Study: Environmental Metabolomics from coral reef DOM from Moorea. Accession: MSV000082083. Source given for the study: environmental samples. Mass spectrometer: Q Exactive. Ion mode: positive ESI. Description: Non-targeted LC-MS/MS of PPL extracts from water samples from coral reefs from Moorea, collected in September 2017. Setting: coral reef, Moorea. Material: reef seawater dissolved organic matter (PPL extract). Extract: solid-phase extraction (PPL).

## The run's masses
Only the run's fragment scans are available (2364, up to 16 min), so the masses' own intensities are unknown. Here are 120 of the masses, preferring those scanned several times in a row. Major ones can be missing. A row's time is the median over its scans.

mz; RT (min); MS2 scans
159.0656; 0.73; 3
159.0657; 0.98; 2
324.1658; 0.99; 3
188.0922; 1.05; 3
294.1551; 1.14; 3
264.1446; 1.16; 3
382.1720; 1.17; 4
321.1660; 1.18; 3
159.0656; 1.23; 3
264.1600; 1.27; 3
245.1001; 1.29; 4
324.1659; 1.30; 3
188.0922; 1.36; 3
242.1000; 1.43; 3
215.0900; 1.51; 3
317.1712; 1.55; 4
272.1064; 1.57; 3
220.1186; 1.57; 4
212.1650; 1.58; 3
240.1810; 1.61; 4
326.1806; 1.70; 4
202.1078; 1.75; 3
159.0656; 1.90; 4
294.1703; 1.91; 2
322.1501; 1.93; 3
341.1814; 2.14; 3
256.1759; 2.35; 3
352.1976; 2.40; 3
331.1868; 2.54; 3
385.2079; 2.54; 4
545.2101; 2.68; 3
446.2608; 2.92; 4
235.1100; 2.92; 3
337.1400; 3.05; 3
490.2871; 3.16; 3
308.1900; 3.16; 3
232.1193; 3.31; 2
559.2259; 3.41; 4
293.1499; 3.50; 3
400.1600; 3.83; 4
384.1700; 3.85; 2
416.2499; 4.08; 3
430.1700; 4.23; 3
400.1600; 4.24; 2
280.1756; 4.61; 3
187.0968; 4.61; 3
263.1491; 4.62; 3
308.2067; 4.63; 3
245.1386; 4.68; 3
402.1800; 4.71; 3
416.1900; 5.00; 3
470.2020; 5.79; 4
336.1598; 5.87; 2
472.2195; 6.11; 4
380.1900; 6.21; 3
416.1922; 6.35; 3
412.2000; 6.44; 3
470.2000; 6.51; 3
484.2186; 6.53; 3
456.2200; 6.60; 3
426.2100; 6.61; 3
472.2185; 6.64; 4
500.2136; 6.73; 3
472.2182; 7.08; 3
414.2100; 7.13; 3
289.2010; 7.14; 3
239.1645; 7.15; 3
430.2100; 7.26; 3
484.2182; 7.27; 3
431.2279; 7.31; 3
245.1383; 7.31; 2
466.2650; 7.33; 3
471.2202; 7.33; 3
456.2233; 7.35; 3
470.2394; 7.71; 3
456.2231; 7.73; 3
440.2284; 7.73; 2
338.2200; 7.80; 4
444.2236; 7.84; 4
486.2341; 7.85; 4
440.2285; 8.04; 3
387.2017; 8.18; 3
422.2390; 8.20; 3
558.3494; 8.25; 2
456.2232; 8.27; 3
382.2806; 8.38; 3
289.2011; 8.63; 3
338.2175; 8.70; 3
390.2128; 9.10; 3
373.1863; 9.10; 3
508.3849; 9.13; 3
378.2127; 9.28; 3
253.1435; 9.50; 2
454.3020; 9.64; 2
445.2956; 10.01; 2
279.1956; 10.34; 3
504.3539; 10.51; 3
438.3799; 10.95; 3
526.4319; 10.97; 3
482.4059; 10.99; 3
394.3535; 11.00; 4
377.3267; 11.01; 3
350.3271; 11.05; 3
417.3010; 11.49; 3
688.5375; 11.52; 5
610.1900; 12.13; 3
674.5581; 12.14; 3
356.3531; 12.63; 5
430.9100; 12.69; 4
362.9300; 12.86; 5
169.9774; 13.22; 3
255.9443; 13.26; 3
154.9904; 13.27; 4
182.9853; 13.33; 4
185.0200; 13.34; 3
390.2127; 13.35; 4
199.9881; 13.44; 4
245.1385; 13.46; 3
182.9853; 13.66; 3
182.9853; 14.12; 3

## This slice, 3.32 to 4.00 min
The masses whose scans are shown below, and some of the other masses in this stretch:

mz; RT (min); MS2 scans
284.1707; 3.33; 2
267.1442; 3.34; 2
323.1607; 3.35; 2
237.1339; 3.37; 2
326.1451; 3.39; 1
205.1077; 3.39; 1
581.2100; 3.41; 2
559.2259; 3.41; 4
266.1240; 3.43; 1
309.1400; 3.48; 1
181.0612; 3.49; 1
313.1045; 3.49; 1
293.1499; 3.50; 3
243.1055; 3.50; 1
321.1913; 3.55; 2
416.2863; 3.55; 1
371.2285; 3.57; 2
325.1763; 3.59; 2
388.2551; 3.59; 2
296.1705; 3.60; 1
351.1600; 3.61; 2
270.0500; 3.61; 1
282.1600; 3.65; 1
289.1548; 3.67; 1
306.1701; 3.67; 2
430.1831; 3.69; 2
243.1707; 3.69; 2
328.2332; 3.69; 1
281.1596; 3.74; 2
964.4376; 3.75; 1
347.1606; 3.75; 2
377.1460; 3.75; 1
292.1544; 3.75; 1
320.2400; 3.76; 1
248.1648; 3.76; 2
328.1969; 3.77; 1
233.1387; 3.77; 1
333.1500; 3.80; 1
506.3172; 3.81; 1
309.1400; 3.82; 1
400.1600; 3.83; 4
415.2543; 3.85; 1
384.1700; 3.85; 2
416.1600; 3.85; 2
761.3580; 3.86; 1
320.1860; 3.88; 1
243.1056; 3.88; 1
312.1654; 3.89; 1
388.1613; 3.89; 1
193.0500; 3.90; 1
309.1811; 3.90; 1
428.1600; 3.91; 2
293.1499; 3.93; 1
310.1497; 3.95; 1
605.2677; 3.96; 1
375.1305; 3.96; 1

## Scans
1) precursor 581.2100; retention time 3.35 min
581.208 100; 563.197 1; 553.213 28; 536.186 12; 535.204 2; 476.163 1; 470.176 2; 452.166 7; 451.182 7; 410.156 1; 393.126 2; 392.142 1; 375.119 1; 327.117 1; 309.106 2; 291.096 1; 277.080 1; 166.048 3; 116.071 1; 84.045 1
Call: Level 4: C32H31F3N2O3S | [M+H]+.
Annotated peaks: 581.208 = C32H32F3N2O3S+ (precursor); 553.213 = C31H32F3N2O2S+; 536.186 = C31H29F3NO2S+; 535.204 = C31H30F3N2OS+; 452.166 = C27H25F3NS+; 451.182 = C29H24FN2O2+; 309.106 = C18H17N2OS+; 166.048 = C6H7F3NO+

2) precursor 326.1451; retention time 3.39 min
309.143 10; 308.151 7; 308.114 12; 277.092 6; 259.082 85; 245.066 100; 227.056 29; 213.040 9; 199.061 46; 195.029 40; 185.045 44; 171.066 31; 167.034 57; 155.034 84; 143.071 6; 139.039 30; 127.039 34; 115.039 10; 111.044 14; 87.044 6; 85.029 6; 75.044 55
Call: Ion C12H24NO9+, likely [M+NH4]+ of C12H20O9; structure open. Estimated probability 0.97.
Annotated peaks: 277.092 = C11H17O8+; 259.082 = C11H15O7+; 245.066 = C10H13O7+; 227.056 = C10H11O6+; 213.040 = C9H9O6+; 199.061 = C9H11O5+; 195.029 = C9H7O5+; 171.066 = C8H11O4+; 167.034 = C8H7O4+; 155.034 = C7H7O4+; 143.071 = C7H11O3+; 139.039 = C7H7O3+; 127.039 = C6H7O3+; 115.039 = C5H7O3+; 111.044 = C6H7O2+; 87.044 = C4H7O2+; 85.029 = C4H5O2+; 75.044 = C3H7O2+

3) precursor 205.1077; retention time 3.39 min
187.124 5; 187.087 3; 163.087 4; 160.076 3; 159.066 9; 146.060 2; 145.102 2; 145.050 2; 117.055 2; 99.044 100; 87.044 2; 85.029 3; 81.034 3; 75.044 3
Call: Ion C9H17O5+, likely [M+H]+ of C9H16O5; structure open. Estimated probability 0.82.
Annotated peaks: 159.066 = C7H11O4+; 99.044 = C5H7O2+

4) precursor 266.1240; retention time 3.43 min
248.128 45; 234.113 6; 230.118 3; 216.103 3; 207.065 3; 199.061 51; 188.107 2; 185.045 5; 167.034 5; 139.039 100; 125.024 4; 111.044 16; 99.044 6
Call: Ion C10H20NO7+, likely [M+NH4]+ of C10H16O7; structure open. Estimated probability 0.96.
Annotated peaks: 199.061 = C9H11O5+; 185.045 = C8H9O5+; 167.034 = C8H7O4+; 139.039 = C7H7O3+; 111.044 = C6H7O2+; 99.044 = C5H7O2+

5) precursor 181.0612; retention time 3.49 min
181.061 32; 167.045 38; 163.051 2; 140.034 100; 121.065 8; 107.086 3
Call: Composition C8H9N2O3+; not identified further. Estimated probability 1.00. Likely class: Pyridines and derivatives.
Annotated peaks: 181.061 = C8H9N2O3+ (precursor); 167.045 = C7H7N2O3+; 140.034 = C6H6NO3+

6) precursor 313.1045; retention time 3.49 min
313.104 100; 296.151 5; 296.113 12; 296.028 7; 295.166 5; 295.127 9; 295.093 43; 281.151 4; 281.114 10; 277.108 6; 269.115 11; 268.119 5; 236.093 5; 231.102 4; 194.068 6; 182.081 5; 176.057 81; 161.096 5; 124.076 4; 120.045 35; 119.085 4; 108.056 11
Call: [M+H]+ of C14H12N6O3: Pteroic acid, Nc1nc(O)c2nc(CNc3ccc(C(=O)O)cc3)cnc2n1. Estimated probability 1.00. Likely class: Pteridines and derivatives.
Chance of each structure for C14H12N6O3 [M+H]+: 100% Pteroic acid, Nc1nc(O)c2nc(CNc3ccc(C(=O)O)cc3)cnc2n1; 0% other
Annotated peaks: 313.104 = C14H13N6O3+ (precursor); 269.115 = C13H13N6O+; 236.093 = C13H10N5+; 194.068 = C7H8N5O2+; 176.057 = C7H6N5O+; 120.045 = C7H6NO+; 108.056 = C5H6N3+

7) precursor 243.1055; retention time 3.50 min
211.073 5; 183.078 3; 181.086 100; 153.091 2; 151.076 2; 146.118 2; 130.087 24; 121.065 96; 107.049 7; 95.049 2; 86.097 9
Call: Low-mass fragments fit 121.065 C8H9O+, 107.049 C7H7O+.

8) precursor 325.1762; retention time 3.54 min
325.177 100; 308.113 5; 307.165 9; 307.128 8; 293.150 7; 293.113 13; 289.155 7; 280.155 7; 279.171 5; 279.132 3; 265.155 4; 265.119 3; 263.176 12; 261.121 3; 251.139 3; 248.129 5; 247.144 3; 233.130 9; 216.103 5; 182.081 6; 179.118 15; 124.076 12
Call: Ion C16H25N2O5+, likely [M+H]+ of C16H24N2O5; structure open. Estimated probability 0.83.
Annotated peaks: 325.177 = C16H25N2O5+ (precursor); 307.165 = C16H23N2O4+; 293.150 = C15H21N2O4+; 289.155 = C16H21N2O3+; 280.155 = C15H22NO4+; 279.171 = C15H23N2O3+; 265.155 = C14H21N2O3+; 265.119 = C13H17N2O4+; 263.176 = C15H23N2O2+; 251.139 = C13H19N2O3+; 248.129 = C14H18NO3+; 247.144 = C14H19N2O2+; 216.103 = C13H14NO2+; 182.081 = C9H12NO3+; 179.118 = C10H15N2O+; 124.076 = C7H10NO+

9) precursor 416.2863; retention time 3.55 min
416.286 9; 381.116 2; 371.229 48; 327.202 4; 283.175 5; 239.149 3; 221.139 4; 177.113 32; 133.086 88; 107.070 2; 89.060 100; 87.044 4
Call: Ion C18H42NO9+, likely [M+NH4]+ of C18H38O9; structure open. Estimated probability 0.84. Likely class: Organooxygen compounds.
Chance of each structure for C18H38O9 [M+NH4]+: 41% 3,6,9,12,15,18,21,24-octaoxahexacosan-1-ol, CCOCCOCCOCCOCCOCCOCCOCCOCCO; 59% other
Annotated peaks: 416.286 = C18H42NO9+ (precursor); 371.229 = C16H35O9+; 327.202 = C14H31O8+; 283.175 = C12H27O7+; 221.139 = C10H21O5+; 177.113 = C8H17O4+; 133.086 = C6H13O3+; 89.060 = C4H9O2+; 87.044 = C4H7O2+

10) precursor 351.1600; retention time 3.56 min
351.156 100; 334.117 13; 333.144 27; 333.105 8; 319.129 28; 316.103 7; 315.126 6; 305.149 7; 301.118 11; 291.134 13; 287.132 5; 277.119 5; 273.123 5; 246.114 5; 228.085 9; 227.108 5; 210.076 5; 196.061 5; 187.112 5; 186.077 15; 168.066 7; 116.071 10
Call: Low-mass fragments fit 116.071 C5H10NO2+.

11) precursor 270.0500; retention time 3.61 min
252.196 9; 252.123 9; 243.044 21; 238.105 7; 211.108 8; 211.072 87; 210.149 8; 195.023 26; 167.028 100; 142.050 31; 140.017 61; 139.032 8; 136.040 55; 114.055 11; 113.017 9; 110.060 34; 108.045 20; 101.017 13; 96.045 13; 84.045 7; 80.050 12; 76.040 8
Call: Low-mass fragments fit 114.055 C5H8NO2+, 108.045 C6H6NO+, 96.045 C5H6NO+, 84.045 C4H6NO+, 80.050 C5H6N+, 76.040 C2H6NO2+.

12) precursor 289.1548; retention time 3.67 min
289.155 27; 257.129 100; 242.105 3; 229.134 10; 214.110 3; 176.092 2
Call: Composition C16H21N2O3+; not identified further. Estimated probability 1.00.
Annotated peaks: 289.155 = C16H21N2O3+ (precursor); 257.129 = C15H17N2O2+; 229.134 = C14H17N2O+

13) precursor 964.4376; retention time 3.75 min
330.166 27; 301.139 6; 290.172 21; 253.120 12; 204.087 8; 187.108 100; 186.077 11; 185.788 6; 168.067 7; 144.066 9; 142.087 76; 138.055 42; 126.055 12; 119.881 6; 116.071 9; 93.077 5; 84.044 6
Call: Composition C40H66N7O20+; not identified further. Estimated probability 0.91.
Annotated peaks: 330.166 = C14H24N3O6+; 204.087 = C8H14NO5+; 187.108 = C8H15N2O3+; 168.067 = C8H10NO3+; 144.066 = C6H10NO3+; 142.087 = C7H12NO2+; 138.055 = C7H8NO2+; 126.055 = C6H8NO2+; 116.071 = C5H10NO2+; 84.044 = C4H6NO+

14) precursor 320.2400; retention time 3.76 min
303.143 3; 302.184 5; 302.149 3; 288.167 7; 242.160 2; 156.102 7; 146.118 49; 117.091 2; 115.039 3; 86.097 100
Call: Low-mass fragments fit 86.097 C5H12N+. Commonly read as 86.097 (leucine or isoleucine immonium), though other structures fit.

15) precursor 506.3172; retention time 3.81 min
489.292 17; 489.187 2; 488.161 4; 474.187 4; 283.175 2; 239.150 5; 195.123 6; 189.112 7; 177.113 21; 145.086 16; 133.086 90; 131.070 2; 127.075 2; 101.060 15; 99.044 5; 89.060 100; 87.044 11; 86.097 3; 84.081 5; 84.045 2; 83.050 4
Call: Ion C21H48NO12+, likely [M+NH4]+ of C21H44O12; structure open. Estimated probability 0.98.
Chance of each structure for C21H44O12 [M+NH4]+: 6% OCCOCCOCCOCCOCCOCC(O)COCCOCCOCCOCCO (in silico); 6% OCCOCCOCCOCCOCCOCCOCC(O)COCCOCCOCCO (in silico); 88% other
Annotated peaks: 489.292 = C21H45O12+; 239.150 = C10H23O6+; 195.123 = C8H19O5+; 189.112 = C9H17O4+; 177.113 = C8H17O4+; 145.086 = C7H13O3+; 133.086 = C6H13O3+; 101.060 = C5H9O2+; 99.044 = C5H7O2+; 89.060 = C4H9O2+; 87.044 = C4H7O2+; 83.050 = C5H7O+

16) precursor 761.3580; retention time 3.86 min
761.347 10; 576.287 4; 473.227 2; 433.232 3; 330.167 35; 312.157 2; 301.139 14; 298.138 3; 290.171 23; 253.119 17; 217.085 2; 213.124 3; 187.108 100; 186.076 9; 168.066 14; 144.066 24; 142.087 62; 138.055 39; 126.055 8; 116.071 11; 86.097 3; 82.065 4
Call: Ion formula probably C32H53N6O15+. Estimated probability 0.75.
Annotated peaks: 330.167 = C14H24N3O6+; 301.139 = C11H19N5O5+•; 290.171 = C12H24N3O5+; 253.119 = C12H17N2O4+; 187.108 = C8H15N2O3+; 186.076 = C8H12NO4+; 168.066 = C8H10NO3+; 144.066 = C6H10NO3+; 142.087 = C7H12NO2+; 138.055 = C7H8NO2+; 126.055 = C6H8NO2+; 116.071 = C5H10NO2+

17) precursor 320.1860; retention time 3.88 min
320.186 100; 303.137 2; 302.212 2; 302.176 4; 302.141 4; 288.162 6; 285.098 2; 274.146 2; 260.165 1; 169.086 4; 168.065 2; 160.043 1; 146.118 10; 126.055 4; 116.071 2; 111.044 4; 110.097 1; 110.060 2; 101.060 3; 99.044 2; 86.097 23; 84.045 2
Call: Composition C18H26NO4+; not identified further. Estimated probability 0.95.
Annotated peaks: 320.186 = C18H26NO4+ (precursor); 302.176 = C18H24NO3+; 260.165 = C16H22NO2+; 169.086 = C9H13O3+; 168.065 = C8H10NO3+; 146.118 = C7H16NO2+; 126.055 = C6H8NO2+; 116.071 = C5H10NO2+; 111.044 = C6H7O2+; 110.097 = C7H12N+; 110.060 = C6H8NO+; 101.060 = C5H9O2+; 99.044 = C5H7O2+; 86.097 = C5H12N+; 84.045 = C4H6NO+

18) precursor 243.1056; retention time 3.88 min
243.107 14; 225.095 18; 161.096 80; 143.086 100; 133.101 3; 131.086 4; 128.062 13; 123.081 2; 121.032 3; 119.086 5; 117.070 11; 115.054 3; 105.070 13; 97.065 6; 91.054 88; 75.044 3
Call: Ion C12H19O3S+, likely [M+H]+ of C12H18O3S; structure open. Estimated probability 0.87. Likely class: Benzene and substituted derivatives.
Annotated peaks: 243.107 = C12H19O3S+ (precursor); 225.095 = C12H17O2S+; 161.096 = C11H13O+; 143.086 = C11H11+; 131.086 = C10H11+; 128.062 = C10H8+•; 119.086 = C9H11+; 117.070 = C9H9+; 105.070 = C8H9+; 97.065 = C6H9O+; 91.054 = C7H7+

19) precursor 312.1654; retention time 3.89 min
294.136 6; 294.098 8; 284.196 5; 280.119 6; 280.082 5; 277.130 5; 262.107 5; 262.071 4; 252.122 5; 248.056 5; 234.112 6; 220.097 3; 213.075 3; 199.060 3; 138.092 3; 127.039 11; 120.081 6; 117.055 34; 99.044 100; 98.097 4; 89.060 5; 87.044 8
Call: Ion C12H26NO8+, likely [M+NH4]+ of C12H22O8; structure open. Estimated probability 0.84.
Annotated peaks: 127.039 = C6H7O3+; 117.055 = C5H9O3+; 99.044 = C5H7O2+; 89.060 = C4H9O2+; 87.044 = C4H7O2+

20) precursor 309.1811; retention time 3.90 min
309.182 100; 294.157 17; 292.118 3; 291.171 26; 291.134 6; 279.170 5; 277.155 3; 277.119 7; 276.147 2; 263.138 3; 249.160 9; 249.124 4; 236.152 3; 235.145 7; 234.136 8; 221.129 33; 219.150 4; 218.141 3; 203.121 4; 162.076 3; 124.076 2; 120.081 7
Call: Ion formula probably C16H25N2O4+. This ion alone may not settle the call. Estimated probability 0.71.
Annotated peaks: 309.182 = C16H25N2O4+ (precursor); 294.157 = C15H22N2O4+•; 291.171 = C16H23N2O3+; 279.170 = C15H23N2O3+; 277.155 = C15H21N2O3+; 249.160 = C14H21N2O2+; 249.124 = C13H17N2O3+; 236.152 = C13H20N2O2+•; 235.145 = C13H19N2O2+; 234.136 = C13H18N2O2+•; 221.129 = C12H17N2O2+; 219.150 = C13H19N2O+; 218.141 = C13H18N2O+•; 162.076 = C6H12NO4+; 124.076 = C7H10NO+; 120.081 = C8H10N+

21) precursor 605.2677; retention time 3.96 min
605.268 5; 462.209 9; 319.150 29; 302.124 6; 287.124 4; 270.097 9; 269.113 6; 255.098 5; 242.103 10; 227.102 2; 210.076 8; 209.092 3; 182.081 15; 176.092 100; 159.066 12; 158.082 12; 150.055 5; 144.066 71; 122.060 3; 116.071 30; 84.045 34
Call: Ion C25H41N4O13+, likely [M+H]+ of C25H40N4O13; structure open. Estimated probability 0.98. Likely class: Carboxylic acids and derivatives.
Chance of each structure for C25H40N4O13 [M+H]+: 15% COC(=O)CCC(NC(=O)CCC(NC(=O)CCC(NC(=O)CCC(N)C(=O)OC)C(=O)OC)C(=O)OC)C(=O)OC (in silico); 85% other
Annotated peaks: 605.268 = C25H41N4O13+ (precursor); 462.209 = C19H32N3O10+; 319.150 = C13H23N2O7+; 302.124 = C13H20NO7+; 287.124 = C12H19N2O6+; 270.097 = C12H16NO6+; 269.113 = C12H17N2O5+; 255.098 = C11H15N2O5+; 242.103 = C11H16NO5+; 210.076 = C10H12NO4+; 182.081 = C9H12NO3+; 176.092 = C7H14NO4+; 159.066 = C7H11O4+; 158.082 = C7H12NO3+; 150.055 = C8H8NO2+; 144.066 = C6H10NO3+; 116.071 = C5H10NO2+; 84.045 = C4H6NO+

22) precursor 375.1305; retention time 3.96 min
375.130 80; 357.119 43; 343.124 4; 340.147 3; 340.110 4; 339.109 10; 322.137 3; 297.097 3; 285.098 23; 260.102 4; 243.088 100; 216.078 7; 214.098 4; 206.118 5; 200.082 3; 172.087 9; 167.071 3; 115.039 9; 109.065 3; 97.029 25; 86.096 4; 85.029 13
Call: Ion C17H19N4O6+, likely [M+H]+ of C17H18N4O6; structure open. Estimated probability 0.96. Likely class: Pteridines and derivatives.
Annotated peaks: 375.130 = C17H19N4O6+ (precursor); 357.119 = C17H17N4O5+; 339.109 = C17H15N4O4+; 285.098 = C14H13N4O3+; 243.088 = C12H11N4O2+; 216.078 = C11H10N3O2+; 214.098 = C12H12N3O+; 206.118 = C12H16NO2+; 172.087 = C10H10N3+; 115.039 = C5H7O3+; 97.029 = C5H5O2+; 85.029 = C4H5O2+

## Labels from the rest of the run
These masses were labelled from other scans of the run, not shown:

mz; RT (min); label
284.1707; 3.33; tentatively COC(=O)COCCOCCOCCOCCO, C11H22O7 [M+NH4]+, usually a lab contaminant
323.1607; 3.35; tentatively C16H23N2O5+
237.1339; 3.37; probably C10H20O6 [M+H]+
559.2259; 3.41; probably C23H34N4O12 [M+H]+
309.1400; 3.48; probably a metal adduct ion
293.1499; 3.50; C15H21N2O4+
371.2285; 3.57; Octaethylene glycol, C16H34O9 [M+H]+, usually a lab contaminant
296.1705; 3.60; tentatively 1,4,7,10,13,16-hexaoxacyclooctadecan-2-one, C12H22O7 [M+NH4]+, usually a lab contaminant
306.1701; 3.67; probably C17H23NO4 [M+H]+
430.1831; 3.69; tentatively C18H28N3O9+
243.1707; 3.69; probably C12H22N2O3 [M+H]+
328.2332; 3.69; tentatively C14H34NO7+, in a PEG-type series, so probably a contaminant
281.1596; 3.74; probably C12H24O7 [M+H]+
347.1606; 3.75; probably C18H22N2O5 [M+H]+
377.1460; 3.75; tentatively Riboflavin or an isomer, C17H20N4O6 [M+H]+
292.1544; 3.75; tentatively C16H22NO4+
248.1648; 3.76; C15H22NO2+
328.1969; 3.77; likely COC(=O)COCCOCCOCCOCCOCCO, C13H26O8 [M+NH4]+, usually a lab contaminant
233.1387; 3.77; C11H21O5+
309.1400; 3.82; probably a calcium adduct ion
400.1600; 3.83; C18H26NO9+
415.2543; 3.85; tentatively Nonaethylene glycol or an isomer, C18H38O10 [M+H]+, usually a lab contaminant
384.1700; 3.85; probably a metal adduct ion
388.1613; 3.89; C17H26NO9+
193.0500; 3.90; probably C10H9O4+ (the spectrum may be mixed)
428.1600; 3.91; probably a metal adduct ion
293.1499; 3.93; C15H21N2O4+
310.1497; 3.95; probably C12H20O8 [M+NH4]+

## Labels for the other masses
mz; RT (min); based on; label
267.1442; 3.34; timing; probably [M+H]+ of the molecule that gives 284.1707 (tentatively COC(=O)COCCOCCOCCOCCO), usually a lab contaminant
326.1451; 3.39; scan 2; probably C12H20O9 [M+NH4]+
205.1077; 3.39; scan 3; probably C9H16O5 [M+H]+
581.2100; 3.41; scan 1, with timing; probably C32H31F3N2O3S [M+H]+, though it may just be [M+Na]+ of the molecule that gives 559.2259 (C23H34N4O12)
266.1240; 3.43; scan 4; probably C10H16O7 [M+NH4]+
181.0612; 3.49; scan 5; C8H9N2O3+
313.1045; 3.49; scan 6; Pteroic acid, C14H12N6O3 [M+H]+
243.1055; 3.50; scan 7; unlabelled
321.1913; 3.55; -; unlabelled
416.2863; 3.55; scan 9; probably C18H38O9 [M+NH4]+, in a PEG-type series, so probably a contaminant
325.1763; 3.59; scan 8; probably C16H24N2O5 [M+H]+
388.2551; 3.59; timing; probably [M+NH4]+ of the molecule that gives 371.2285 (Octaethylene glycol), usually a lab contaminant
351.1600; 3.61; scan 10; unlabelled
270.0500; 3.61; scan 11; unlabelled
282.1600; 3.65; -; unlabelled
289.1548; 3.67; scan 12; C16H21N2O3+
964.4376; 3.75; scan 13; C40H66N7O20+
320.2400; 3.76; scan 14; unlabelled
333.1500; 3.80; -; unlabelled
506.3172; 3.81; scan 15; probably C21H44O12 [M+NH4]+, in a PEG-type series, so probably a contaminant
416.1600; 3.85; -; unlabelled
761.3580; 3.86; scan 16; tentatively C32H53N6O15+
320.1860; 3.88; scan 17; C18H26NO4+
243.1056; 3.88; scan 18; probably C12H18O3S [M+H]+
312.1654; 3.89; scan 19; probably C12H22O8 [M+NH4]+
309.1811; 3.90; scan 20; tentatively C16H25N2O4+
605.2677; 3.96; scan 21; probably C25H40N4O13 [M+H]+
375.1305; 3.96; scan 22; probably C17H18N4O6 [M+H]+

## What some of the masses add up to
- At 3.33 min, 2 masses probably come from one molecule, tentatively COC(=O)COCCOCCOCCOCCO (C11H22O7), usually a lab contaminant: 284.1707 [M+NH4]+ and 267.1442 [M+H]+.
- At 3.57 min, 2 masses probably come from one molecule, Octaethylene glycol (C16H34O9), usually a lab contaminant: 371.2285 [M+H]+ and 388.2551 [M+NH4]+.